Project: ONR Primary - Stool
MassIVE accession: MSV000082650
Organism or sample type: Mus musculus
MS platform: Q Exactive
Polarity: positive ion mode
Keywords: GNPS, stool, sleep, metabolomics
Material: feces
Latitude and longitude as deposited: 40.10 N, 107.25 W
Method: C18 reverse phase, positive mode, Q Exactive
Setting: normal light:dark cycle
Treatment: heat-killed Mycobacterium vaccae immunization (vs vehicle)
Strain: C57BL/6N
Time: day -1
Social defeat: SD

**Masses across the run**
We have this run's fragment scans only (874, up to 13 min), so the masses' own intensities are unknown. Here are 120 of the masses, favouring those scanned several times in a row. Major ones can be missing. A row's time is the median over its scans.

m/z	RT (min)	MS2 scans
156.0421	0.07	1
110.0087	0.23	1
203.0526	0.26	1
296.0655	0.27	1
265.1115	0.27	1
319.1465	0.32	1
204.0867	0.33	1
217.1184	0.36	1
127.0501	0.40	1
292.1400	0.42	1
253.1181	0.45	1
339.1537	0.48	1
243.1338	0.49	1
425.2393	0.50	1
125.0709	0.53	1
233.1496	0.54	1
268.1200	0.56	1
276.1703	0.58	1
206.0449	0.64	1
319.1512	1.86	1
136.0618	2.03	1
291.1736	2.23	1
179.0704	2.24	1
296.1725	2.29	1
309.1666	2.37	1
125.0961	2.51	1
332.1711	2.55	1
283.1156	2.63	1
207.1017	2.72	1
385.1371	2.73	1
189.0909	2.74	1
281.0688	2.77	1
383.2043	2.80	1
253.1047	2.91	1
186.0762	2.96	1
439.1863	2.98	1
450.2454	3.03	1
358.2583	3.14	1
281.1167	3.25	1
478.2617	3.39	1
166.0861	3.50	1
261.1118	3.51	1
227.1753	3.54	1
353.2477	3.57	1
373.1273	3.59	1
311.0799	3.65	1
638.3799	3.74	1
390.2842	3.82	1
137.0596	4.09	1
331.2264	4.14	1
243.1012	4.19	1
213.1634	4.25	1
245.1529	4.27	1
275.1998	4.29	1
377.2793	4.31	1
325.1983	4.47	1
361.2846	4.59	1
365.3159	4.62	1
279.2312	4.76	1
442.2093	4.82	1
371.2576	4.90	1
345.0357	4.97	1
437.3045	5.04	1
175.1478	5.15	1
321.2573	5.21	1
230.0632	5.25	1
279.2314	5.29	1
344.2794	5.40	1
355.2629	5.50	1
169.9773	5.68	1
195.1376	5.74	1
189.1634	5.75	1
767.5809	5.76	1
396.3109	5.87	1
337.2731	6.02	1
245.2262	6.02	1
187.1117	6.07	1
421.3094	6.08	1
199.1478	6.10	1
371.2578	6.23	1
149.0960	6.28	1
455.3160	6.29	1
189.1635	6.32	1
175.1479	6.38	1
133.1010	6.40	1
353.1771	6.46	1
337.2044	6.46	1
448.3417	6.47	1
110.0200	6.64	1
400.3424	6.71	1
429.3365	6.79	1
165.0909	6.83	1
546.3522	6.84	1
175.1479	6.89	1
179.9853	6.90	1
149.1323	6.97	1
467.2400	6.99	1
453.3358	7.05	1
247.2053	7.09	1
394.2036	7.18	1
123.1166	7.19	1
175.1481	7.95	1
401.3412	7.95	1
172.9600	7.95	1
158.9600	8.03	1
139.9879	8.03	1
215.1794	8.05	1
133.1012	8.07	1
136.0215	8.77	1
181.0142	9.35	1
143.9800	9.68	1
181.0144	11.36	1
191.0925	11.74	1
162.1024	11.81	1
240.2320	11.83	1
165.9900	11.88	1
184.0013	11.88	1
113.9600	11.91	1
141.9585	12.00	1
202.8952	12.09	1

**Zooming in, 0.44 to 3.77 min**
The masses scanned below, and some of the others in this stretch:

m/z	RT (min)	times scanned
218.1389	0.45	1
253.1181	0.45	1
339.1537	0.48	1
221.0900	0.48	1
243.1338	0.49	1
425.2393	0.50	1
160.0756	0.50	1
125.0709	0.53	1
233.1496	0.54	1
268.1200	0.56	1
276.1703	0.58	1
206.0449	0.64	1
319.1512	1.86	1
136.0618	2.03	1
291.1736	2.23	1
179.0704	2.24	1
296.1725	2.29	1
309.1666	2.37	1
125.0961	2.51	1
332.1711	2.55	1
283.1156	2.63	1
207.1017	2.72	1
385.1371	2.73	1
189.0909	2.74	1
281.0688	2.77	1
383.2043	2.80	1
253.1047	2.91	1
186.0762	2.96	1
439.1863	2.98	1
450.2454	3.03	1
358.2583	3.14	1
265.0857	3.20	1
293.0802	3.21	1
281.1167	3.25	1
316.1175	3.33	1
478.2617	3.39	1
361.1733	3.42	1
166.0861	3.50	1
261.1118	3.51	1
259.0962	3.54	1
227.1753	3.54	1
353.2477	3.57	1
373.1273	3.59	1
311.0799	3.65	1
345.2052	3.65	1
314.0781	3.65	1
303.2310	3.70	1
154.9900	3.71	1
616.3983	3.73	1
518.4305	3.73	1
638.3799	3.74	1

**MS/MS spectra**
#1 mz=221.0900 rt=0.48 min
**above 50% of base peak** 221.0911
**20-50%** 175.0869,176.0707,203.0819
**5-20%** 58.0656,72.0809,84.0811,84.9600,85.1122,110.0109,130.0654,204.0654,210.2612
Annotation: Likely formula C11H12N2O3 ([M+H]+, ion C11H13N2O3+). Confidence 0.83.
Peak assignments: 58.0656 = C3H8N+; 84.0811 = C5H10N+; 110.0109 = C4H2N2O2+•; 130.0654 = C9H8N+ (loss of C2H5NO3); 175.0869 = C10H11N2O+ (loss of CH2O2); 176.0707 = C10H10NO2+ (loss of CH3NO); 203.0819 = C11H11N2O2+ (loss of H2O); 204.0654 = C11H10NO3+ (loss of NH3); 221.0911 = precursor

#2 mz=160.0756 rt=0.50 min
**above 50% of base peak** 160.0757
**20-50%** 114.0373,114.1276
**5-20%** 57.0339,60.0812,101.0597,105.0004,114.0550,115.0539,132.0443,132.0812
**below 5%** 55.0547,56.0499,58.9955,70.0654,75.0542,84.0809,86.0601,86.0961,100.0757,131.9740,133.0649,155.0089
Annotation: The ion is C10H10NO+. Another ion of the same compound would help confirm this.

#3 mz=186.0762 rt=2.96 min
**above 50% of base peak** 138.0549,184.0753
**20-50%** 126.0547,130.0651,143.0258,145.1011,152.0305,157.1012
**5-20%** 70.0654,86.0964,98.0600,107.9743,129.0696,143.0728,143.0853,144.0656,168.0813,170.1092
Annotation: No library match. No confident formula. Neutral losses: C2H2O to 144.0656, C2H4O2 to 126.0547. By mass alone: 144.0656 C6H10NO3+, 138.0549 C7H8NO2+, 126.0547 C6H8NO2+, 98.0600 C5H8NO+, 70.0654 C4H8N+.

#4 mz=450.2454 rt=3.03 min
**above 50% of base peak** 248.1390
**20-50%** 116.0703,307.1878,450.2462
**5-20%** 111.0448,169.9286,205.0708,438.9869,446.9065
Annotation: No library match. Tentative formulas, best first: C22H37NNaO7+, score 0.24. By mass alone: 116.0703 C5H10NO2+.

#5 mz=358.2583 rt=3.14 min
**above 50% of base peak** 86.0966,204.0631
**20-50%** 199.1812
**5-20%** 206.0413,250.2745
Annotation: Tentative composition C19H36NO5+. Some main peaks are unassigned, so the spectrum may be mixed.

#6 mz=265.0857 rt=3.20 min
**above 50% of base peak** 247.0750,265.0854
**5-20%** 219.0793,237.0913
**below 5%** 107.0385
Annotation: The ion is C17H13O3+. Confidence 1.00.
Peak assignments: 237.0913 = C16H13O2+ (loss of CO); 247.0750 = C17H11O2+ (loss of H2O); 265.0854 = precursor

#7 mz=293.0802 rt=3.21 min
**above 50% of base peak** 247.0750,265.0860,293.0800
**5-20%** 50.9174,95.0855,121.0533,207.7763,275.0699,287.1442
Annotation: Likely formula C18H12O4 ([M+H]+, ion C18H13O4+). Confidence 0.86.
Chance of each structure for C18H12O4 [M+H]+: Polyporic acid, O=C1C(O)=C(c2ccccc2)C(=O)C(O)=C1c1ccccc1 (45%); Tanshinol A, Cc1coc2c1C(=O)C(=O)c1c-2ccc2c(CO)cccc12 (16%); 2,3-dihydroxy-2,3-dihydrochrysene-1,4-dione, O=C1c2ccc3c(ccc4ccccc43)c2C(=O)C(O)C1O (5%); other (34%)
Peak assignments: 247.0750 = C17H11O2+ (loss of CH2O2); 265.0860 = C17H13O3+ (loss of CO); 275.0699 = C18H11O3+ (loss of H2O); 293.0800 = precursor

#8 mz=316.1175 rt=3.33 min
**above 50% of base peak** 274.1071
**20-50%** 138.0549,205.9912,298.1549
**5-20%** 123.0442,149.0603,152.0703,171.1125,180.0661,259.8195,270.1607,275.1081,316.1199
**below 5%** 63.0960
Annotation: Likely formula C17H17NO5 ([M+H]+, ion C17H18NO5+). Confidence 0.91.
Peak assignments: 123.0442 = C7H7O2+; 138.0549 = C7H8NO2+; 149.0603 = C9H9O2+; 152.0703 = C8H10NO2+; 180.0661 = C9H10NO3+; 274.1071 = C15H16NO4+ (loss of C2H2O); 316.1199 = precursor

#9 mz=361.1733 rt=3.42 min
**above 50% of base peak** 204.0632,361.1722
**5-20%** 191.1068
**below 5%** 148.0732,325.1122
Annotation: The ion is C17H26N2NaO5+. Confidence 0.90.
Peak assignments: 148.0732 = C7H11NNaO+; 191.1068 = C12H15O2+; 204.0632 = C9H11NNaO3+; 361.1722 = precursor

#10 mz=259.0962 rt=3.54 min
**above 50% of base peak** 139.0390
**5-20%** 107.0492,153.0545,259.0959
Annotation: Likely formula C15H14O4 ([M+H]+, ion C15H15O4+). Confidence 0.90.
Chance of each structure for C15H14O4 [M+H]+: Apigeniflavan, Oc1ccc(C2CCc3c(O)cc(O)cc3O2)cc1 (13%); 5'-Hydroxyequol, Oc1ccc(C2COc3cc(O)cc(O)c3C2)cc1 (11%); other (76%)
Peak assignments: 107.0492 = C7H7O+; 139.0390 = C7H7O3+; 153.0545 = C8H9O3+; 259.0959 = precursor

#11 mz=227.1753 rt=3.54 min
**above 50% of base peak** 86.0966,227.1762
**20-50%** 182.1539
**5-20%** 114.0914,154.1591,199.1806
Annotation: The ion is C12H23N2O2+. Confidence 1.00. Class: Carboxylic acids and derivatives.
Peak assignments: 86.0966 = C5H12N+; 114.0914 = C6H12NO+; 154.1591 = C10H20N+ (loss of C2H3NO2); 182.1539 = C11H20NO+ (loss of CH3NO); 199.1806 = C11H23N2O+ (loss of CO); 227.1762 = precursor

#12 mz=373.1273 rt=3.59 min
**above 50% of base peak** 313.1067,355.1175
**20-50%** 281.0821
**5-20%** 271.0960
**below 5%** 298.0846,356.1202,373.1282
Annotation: Likely formula C20H20O7 ([M+H]+, ion C20H21O7+). Confidence 0.88.
Peak assignments: 271.0960 = C16H15O4+; 281.0821 = C17H13O4+ (loss of C3H8O3); 313.1067 = C18H17O5+ (loss of C2H4O2); 355.1175 = C20H19O6+ (loss of H2O); 373.1282 = precursor

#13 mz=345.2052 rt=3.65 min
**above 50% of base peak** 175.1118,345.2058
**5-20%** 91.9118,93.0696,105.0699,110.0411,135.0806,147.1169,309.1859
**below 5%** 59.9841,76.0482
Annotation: The ion is C21H29O4+. Confidence 1.00.
Chance of each structure: Chaetopenoid D, CCC(C=CC=CC(=O)OC1C=CC2=CC(O)C(O)CC2(C)C1C)CO as [M+H-H2O]+ (6%); CC12CC(=O)C3C(CCC4CC(O)CCC43C)C1CC1OC(=O)C=C12 as [M+H]+ (4%); other (90%)
Peak assignments: 93.0696 = C7H9+; 105.0699 = C8H9+; 135.0806 = C9H11O+; 147.1169 = C11H15+; 175.1118 = C12H15O+; 309.1859 = C21H25O2+ (loss of 2 H2O); 345.2058 = precursor

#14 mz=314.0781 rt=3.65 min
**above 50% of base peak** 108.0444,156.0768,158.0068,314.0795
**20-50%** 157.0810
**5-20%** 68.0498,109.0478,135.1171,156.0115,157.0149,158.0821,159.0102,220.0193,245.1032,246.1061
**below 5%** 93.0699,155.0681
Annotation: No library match. No confident formula. By mass alone: 156.0768 C6H10N3O2+, 135.1171 C10H15+, 108.0444 C6H6NO+, 68.0498 C4H6N+.

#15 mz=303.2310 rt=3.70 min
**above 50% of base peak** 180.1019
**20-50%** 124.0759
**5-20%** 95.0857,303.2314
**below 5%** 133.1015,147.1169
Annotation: The ion is C20H31O2+. This scan alone may not settle the call. Some main peaks are unassigned, so the spectrum may be mixed.

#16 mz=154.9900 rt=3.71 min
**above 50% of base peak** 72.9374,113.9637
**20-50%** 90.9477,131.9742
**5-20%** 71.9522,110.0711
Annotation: Reads as inorganic or metal-containing ion. Confidence 0.80.

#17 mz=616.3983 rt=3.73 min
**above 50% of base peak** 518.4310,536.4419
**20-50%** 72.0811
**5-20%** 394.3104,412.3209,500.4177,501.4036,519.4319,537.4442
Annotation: Likely formula C31H57N3O7S ([M+H]+, ion C31H58N3O7S+). Confidence 0.87. Class: Steroids and steroid derivatives.
Chance of each structure for C31H57N3O7S [M+H]+: CC(CCC(=O)NCCCCNCCCN)C1CCC2C3C(O)CC4CC(OS(=O)(=O)O)CCC4(C)C3CC(O)C12C (in silico) (7%); CC(CCC(=O)NCCCNCCCCN)C1CCC2C3C(O)CC4CC(OS(=O)(=O)O)CCC4(C)C3CC(O)C12C (in silico) (7%); other (86%)
Peak assignments: 72.0811 = C4H10N+; 394.3104 = C19H44N3O3S+; 518.4310 = C31H56N3O3+ (loss of H2O4S); 536.4419 = C31H58N3O4+ (loss of SO3)

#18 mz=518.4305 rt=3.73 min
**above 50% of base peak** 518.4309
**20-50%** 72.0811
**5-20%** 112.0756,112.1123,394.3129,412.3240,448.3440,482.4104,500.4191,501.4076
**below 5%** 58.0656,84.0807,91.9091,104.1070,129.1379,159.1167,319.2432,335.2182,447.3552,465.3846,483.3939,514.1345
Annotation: The ion is C31H56N3O3+. Confidence 0.99. Class: Steroids and steroid derivatives.
Peak assignments: 58.0656 = C3H8N+; 72.0811 = C4H10N+; 84.0807 = C5H10N+; 104.1070 = C5H14NO+; 112.0756 = C6H10NO+; 112.1123 = C7H14N+; 129.1379 = C7H17N2+; 159.1167 = C12H15+; 465.3846 = C31H49N2O+ (loss of 2 H2O + NH3); 482.4104 = C31H52N3O+ (loss of 2 H2O); 483.3939 = C31H51N2O2+ (loss of H2O + NH3); 500.4191 = C31H54N3O2+ (loss of H2O); 518.4309 = precursor

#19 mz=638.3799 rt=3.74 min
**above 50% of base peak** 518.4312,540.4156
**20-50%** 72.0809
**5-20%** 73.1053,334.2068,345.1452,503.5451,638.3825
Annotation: Comes out with scan 17, and the two masses fit one molecule, C31H57N3O7S, as [M+H]+ there and [M+Na]+ here. So this ion is probably C31H57N3NaO7S+.
Peak assignments: 72.0809 = C4H10N+; 518.4312 = C29H57N3NaO3+; 540.4156 = C31H55N3NaO3+ (loss of H2O4S); 638.3825 = precursor

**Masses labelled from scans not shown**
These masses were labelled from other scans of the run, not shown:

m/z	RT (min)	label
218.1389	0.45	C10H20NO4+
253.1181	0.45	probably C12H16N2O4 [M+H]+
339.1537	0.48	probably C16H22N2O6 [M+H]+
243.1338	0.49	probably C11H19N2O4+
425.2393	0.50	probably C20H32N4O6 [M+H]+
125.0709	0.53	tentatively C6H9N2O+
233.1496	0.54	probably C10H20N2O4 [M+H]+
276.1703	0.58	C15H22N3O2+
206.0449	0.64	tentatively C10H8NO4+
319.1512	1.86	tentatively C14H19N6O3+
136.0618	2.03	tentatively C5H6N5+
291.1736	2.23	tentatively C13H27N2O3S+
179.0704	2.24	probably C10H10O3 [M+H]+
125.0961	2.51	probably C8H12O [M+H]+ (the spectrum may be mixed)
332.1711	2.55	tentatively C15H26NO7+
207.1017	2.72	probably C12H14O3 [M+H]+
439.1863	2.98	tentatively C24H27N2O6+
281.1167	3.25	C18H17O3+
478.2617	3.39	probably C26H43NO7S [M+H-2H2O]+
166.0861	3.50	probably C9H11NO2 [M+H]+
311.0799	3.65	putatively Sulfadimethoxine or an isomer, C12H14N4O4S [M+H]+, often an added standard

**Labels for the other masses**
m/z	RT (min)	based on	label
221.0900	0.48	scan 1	probably C11H12N2O3 [M+H]+
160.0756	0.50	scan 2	probably C10H10NO+
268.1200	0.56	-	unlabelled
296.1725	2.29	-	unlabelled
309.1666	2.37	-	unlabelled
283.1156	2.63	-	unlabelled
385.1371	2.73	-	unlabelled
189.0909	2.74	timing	probably [M+H-H2O]+ of the molecule that gives 207.1017 (C12H14O3)
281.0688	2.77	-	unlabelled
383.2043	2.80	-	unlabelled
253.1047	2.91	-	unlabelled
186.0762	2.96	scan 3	unlabelled
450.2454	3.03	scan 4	unlabelled
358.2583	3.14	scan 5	tentatively C19H36NO5+ (the spectrum may be mixed)
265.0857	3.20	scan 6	C17H13O3+
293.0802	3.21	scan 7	probably C18H12O4 [M+H]+
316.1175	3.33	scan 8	probably C17H17NO5 [M+H]+
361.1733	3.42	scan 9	C17H26N2NaO5+
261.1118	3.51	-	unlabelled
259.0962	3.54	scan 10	probably C15H14O4 [M+H]+
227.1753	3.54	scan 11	C12H23N2O2+
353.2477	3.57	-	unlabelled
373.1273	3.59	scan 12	probably C20H20O7 [M+H]+
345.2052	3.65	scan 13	C21H29O4+
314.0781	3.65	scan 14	unlabelled
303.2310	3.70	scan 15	probably C20H31O2+ (the spectrum may be mixed)
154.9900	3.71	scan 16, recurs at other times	probably an inorganic or metal-containing ion (perhaps background, or a peak's tail)
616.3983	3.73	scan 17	probably C31H57N3O7S [M+H]+
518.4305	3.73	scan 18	C31H56N3O3+
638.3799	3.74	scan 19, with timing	probably [M+Na]+ of the molecule that gives 616.3983 (C31H57N3O7S)

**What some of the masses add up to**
- At 2.72 min, 2 masses probably come from one molecule, C12H14O3: 207.1017 [M+H]+ and 189.0909 [M+H-H2O]+.
- At 3.73 min, 2 masses probably come from one molecule, C31H57N3O7S: 616.3983 [M+H]+ and 638.3799 [M+Na]+.